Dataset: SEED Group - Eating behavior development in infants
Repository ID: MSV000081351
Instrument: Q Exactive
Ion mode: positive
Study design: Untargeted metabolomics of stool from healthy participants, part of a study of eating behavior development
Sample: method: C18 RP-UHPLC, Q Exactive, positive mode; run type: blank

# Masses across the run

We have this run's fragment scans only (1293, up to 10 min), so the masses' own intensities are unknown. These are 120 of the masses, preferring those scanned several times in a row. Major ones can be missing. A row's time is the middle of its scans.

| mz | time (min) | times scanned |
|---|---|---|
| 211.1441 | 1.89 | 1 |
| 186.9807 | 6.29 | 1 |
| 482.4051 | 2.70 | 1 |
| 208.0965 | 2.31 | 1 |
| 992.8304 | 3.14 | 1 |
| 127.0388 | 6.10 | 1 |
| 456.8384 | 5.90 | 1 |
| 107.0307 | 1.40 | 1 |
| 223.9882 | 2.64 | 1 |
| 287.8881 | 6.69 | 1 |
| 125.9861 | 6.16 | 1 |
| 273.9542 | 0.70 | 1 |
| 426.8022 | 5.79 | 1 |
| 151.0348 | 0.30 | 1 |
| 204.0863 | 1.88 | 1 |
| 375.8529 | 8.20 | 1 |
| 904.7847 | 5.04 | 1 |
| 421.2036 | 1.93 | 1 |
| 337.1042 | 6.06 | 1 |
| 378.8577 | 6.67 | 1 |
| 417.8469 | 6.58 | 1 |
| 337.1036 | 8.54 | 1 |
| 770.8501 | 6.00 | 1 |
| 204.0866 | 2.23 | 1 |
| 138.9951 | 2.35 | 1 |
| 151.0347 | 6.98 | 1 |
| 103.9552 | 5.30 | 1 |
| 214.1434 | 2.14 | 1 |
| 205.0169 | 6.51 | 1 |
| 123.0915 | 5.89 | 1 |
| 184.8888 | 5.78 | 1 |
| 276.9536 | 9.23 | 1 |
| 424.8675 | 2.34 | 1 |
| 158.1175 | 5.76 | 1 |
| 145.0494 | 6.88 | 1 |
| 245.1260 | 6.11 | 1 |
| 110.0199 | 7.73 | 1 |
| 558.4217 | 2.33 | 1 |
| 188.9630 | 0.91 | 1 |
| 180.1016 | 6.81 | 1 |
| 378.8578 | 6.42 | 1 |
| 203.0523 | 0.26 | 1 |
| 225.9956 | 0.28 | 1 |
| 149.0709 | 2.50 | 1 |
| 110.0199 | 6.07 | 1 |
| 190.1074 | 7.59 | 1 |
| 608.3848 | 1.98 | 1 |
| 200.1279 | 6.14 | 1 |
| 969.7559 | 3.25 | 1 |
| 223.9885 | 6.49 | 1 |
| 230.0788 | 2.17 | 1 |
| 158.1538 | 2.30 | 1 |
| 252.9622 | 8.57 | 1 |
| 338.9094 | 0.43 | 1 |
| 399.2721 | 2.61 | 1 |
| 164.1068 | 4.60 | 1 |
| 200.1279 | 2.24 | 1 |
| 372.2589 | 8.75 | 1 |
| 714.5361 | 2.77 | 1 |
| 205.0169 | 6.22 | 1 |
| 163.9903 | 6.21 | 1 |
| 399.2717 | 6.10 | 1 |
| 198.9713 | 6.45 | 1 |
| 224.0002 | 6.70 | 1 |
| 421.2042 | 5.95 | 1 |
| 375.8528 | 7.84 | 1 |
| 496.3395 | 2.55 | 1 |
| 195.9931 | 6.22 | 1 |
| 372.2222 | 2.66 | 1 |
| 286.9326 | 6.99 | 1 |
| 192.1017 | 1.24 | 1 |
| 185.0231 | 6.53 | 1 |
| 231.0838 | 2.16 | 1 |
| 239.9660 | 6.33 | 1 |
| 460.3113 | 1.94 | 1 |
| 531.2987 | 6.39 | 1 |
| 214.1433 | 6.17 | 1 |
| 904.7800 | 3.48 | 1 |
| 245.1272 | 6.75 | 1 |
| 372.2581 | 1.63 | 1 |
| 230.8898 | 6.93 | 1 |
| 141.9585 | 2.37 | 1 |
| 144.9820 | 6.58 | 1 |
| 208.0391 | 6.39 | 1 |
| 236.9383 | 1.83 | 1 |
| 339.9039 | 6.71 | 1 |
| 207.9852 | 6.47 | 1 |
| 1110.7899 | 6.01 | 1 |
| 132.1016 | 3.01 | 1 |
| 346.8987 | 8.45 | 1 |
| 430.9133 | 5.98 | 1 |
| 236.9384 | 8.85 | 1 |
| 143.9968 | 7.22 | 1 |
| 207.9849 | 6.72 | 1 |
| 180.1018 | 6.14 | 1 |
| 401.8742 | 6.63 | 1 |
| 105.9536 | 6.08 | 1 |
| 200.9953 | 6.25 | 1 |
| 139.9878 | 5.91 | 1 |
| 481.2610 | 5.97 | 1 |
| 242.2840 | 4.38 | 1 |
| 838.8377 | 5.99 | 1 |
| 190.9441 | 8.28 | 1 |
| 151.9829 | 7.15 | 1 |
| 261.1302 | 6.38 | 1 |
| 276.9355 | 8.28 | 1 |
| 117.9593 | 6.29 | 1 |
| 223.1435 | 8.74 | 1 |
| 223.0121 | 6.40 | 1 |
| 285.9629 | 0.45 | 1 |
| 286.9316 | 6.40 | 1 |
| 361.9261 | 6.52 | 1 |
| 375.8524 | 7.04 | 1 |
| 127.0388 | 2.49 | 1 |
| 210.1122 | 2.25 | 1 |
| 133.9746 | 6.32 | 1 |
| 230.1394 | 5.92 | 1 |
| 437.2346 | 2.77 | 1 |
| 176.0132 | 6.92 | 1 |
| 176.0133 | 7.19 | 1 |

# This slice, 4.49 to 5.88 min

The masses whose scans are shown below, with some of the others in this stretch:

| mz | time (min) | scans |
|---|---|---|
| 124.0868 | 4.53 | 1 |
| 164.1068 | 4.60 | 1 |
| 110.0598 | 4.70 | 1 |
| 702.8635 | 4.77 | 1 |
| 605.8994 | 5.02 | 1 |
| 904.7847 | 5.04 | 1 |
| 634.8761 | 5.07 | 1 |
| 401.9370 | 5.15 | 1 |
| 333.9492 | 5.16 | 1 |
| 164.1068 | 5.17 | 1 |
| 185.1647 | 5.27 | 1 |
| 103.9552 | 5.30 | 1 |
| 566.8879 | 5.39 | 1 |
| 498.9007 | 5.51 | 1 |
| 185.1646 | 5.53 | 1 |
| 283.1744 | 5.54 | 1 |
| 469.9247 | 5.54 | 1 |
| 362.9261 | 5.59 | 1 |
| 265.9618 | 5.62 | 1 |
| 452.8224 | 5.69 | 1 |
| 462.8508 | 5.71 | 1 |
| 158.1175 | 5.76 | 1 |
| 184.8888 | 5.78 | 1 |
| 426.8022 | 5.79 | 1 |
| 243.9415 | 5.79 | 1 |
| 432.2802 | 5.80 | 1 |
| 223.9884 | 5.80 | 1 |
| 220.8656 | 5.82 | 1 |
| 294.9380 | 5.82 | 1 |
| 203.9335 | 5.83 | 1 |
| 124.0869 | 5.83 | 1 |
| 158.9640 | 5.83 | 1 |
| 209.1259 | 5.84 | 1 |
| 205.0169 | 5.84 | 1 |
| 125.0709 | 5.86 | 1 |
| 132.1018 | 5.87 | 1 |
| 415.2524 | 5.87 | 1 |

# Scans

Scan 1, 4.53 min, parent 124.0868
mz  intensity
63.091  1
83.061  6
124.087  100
Composition C6H10N3+; not identified further. A better scan would help confirm this.
Annotated peaks: m/z 124.087 C6H10N3+ precursor; m/z 83.061 C4H7N2+

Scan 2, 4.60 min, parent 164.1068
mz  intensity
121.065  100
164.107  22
Composition C10H14NO+; not identified further. A better scan would help confirm this.
Annotated peaks: m/z 164.107 C10H14NO+ precursor; m/z 121.065 C8H9O+

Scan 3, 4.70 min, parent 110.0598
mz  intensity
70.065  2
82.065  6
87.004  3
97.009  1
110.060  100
Ion C6H8NO+, likely [M+H]+ of C6H7NO; structure open.
Annotated peaks: m/z 110.060 C6H8NO+ precursor; m/z 82.065 C5H8N+
Possible structures for C6H7NO [M+H]+ (probability): Cn1cccc1C=O 49%; other 51%

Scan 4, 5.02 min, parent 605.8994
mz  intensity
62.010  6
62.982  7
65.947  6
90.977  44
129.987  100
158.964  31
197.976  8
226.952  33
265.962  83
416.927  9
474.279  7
Reads as inorganic or metal-containing ion.

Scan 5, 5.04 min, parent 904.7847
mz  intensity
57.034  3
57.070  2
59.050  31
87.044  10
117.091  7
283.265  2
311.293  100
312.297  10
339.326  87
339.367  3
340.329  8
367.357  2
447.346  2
Fragments with one fitting formula: 117.091 C6H13O2+, 87.044 C4H7O2+, 59.050 C3H7O+. No confident formula. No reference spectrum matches.

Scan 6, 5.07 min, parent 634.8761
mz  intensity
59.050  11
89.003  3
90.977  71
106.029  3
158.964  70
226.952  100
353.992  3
Reads as salt cluster ion.

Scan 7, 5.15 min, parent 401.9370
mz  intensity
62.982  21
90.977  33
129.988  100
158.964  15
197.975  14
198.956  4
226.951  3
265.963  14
Reads as inorganic or metal-containing ion.

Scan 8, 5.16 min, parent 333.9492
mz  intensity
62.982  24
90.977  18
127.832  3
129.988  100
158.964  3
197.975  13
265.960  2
Reads as inorganic or metal-containing ion.

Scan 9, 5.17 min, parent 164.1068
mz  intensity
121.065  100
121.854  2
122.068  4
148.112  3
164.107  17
Composition C10H14NO+; not identified further.
Annotated peaks: m/z 164.107 C10H14NO+ precursor; m/z 121.065 C8H9O+

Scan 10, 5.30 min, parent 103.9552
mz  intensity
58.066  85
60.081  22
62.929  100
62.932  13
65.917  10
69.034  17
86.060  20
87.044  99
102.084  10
No confident formula. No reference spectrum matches.

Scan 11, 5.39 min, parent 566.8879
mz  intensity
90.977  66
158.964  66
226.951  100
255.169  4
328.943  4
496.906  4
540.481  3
Reads as salt cluster ion.

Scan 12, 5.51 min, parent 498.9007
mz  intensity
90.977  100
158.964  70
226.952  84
Reads as salt cluster ion.

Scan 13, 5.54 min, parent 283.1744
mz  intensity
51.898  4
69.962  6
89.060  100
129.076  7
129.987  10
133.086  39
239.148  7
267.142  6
[M+H]+ of C12H26O7, probably Hexaethylene glycol, OCCOCCOCCOCCOCCOCCO.
Annotated peaks: m/z 239.148 C10H23O6+; m/z 133.086 C6H13O3+ from *CCOCCOCCO; m/z 89.060 C4H9O2+ from *CCOCCO
Possible structures for C12H26O7 [M+H]+ (probability): Hexaethylene glycol, OCCOCCOCCOCCOCCOCCO 81%; other 19%

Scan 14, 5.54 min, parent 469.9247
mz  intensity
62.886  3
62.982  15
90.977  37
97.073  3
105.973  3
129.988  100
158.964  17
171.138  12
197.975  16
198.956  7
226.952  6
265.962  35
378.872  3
Reads as inorganic or metal-containing ion.

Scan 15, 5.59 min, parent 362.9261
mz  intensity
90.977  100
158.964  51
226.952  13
Reads as salt cluster ion.

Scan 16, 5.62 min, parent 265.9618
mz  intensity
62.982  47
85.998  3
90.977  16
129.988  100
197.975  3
Reads as inorganic or metal-containing ion.

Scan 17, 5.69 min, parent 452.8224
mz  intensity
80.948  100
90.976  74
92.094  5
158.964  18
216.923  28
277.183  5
Reads as inorganic or metal-containing ion.

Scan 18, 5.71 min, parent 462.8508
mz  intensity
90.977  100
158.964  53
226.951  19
Probably not a sample metabolite as such: salt cluster ion, C4H8O10Cl2Na6K+.

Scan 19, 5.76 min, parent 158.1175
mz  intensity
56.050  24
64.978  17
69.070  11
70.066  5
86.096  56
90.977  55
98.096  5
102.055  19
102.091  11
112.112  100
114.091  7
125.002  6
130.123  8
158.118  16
Ion C8H16NO2+, likely [M+H]+ of C8H15NO2; structure open.
Annotated peaks: m/z 158.118 C8H16NO2+ precursor; m/z 130.123 C7H16NO+; m/z 114.091 C6H12NO+; m/z 112.112 C7H14N+; m/z 102.091 C5H12NO+; m/z 102.055 C4H8NO2+; m/z 98.096 C6H12N+; m/z 86.096 C5H12N+; m/z 70.066 C4H8N+; m/z 69.070 C5H9+; m/z 56.050 C3H6N+
Possible structures for C8H15NO2 [M+H]+ (probability): 2-(ethenylamino)-4-methylpentanoic acid, C=CNC(CC(C)C)C(=O)O 7%; 2-methyl-4-(2-methylpropyl)-1,3-oxazolidin-5-one, CC(C)CC1NC(C)OC1=O 7%; other 86%

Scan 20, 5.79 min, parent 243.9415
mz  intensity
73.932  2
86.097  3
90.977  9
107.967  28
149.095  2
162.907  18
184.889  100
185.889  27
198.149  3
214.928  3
Reads as inorganic or metal-containing ion.

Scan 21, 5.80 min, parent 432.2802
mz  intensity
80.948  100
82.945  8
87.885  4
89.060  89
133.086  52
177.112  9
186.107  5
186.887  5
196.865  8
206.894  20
Composition C18H42NO10+; not identified further. Another ion of the same compound would help confirm this.
Annotated peaks: m/z 177.112 C8H17O4+; m/z 133.086 C6H13O3+; m/z 89.060 C4H9O2+

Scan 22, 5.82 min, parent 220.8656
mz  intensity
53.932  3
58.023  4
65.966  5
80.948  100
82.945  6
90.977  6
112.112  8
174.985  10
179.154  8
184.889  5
Reads as inorganic or metal-containing ion.

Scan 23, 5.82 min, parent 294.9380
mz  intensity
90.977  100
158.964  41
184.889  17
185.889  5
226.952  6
Reads as salt cluster ion.

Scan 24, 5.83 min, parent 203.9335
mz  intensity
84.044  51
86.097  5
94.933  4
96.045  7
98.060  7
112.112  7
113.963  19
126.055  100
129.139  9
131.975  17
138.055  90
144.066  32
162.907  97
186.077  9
No confident formula. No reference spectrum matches.

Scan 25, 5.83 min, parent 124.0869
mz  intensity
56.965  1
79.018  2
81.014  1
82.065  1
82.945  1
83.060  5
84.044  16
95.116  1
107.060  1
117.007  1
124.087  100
Composition C6H10N3+; not identified further.

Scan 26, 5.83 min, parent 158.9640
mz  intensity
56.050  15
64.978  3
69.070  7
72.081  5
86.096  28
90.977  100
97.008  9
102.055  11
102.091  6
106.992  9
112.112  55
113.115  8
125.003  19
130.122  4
No confident formula. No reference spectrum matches.

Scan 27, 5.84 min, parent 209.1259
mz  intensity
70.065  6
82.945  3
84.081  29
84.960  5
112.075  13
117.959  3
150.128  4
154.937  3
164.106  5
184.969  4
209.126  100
Ion C9H18N2NaO2+, likely [M+Na]+ of C9H18N2O2; structure open. Another ion of the same compound would help confirm this.
Annotated peaks: m/z 209.126 C9H18N2NaO2+ precursor; m/z 112.075 C6H10NO+; m/z 84.081 C5H10N+; m/z 70.065 C4H8N+

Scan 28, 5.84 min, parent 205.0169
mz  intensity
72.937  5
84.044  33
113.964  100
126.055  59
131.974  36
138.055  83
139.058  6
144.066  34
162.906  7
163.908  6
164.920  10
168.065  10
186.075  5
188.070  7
Reads as inorganic or metal-containing ion. A better scan would help confirm this.

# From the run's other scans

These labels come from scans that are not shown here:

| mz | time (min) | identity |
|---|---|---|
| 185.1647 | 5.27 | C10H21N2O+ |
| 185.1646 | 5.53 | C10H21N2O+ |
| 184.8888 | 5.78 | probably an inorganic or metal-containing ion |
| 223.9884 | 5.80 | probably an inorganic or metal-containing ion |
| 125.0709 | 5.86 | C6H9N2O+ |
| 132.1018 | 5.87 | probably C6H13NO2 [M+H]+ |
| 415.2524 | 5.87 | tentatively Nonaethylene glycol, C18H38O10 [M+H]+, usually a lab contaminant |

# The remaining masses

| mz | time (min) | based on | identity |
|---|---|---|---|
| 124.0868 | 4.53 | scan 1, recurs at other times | probably C6H10N3+ (perhaps background, or a peak's tail) |
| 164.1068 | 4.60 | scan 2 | probably C10H14NO+ |
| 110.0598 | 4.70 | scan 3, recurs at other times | probably C6H7NO [M+H]+ (perhaps background, or a peak's tail) |
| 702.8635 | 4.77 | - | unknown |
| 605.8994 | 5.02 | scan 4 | probably an inorganic or metal-containing ion |
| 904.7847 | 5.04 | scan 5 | unknown |
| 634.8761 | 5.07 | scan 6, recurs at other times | probably a salt cluster ion (perhaps background, or a peak's tail) |
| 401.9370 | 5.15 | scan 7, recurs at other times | probably an inorganic or metal-containing ion (perhaps background, or a peak's tail) |
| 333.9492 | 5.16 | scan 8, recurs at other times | probably an inorganic or metal-containing ion (perhaps background, or a peak's tail) |
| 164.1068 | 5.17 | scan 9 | C10H14NO+ |
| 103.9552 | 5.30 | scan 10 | unknown |
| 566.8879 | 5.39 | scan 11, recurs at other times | probably a salt cluster ion (perhaps background, or a peak's tail) |
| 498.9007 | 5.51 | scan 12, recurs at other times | probably a salt cluster ion (perhaps background, or a peak's tail) |
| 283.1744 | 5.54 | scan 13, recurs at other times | likely Hexaethylene glycol, C12H26O7 [M+H]+, usually a lab contaminant (perhaps background, or a peak's tail) |
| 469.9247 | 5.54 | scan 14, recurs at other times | probably an inorganic or metal-containing ion (perhaps background, or a peak's tail) |
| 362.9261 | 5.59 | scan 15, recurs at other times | probably a salt cluster ion (perhaps background, or a peak's tail) |
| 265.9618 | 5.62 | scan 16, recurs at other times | probably an inorganic or metal-containing ion (perhaps background, or a peak's tail) |
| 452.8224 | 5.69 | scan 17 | probably an inorganic or metal-containing ion |
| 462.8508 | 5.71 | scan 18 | probably a salt cluster ion |
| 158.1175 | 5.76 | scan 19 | probably C8H15NO2 [M+H]+ |
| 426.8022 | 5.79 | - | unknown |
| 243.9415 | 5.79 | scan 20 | probably an inorganic or metal-containing ion |
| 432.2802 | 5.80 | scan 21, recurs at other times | probably C18H42NO10+ (perhaps background, or a peak's tail) |
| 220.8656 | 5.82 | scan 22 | probably an inorganic or metal-containing ion |
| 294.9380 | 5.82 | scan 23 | probably a salt cluster ion |
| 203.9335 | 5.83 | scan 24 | unknown |
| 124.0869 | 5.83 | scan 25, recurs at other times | probably C6H10N3+ (perhaps background, or a peak's tail) |
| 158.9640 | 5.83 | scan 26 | unknown |
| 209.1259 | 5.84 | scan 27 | probably C9H18N2O2 [M+Na]+ |
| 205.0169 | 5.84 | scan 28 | probably an inorganic or metal-containing ion |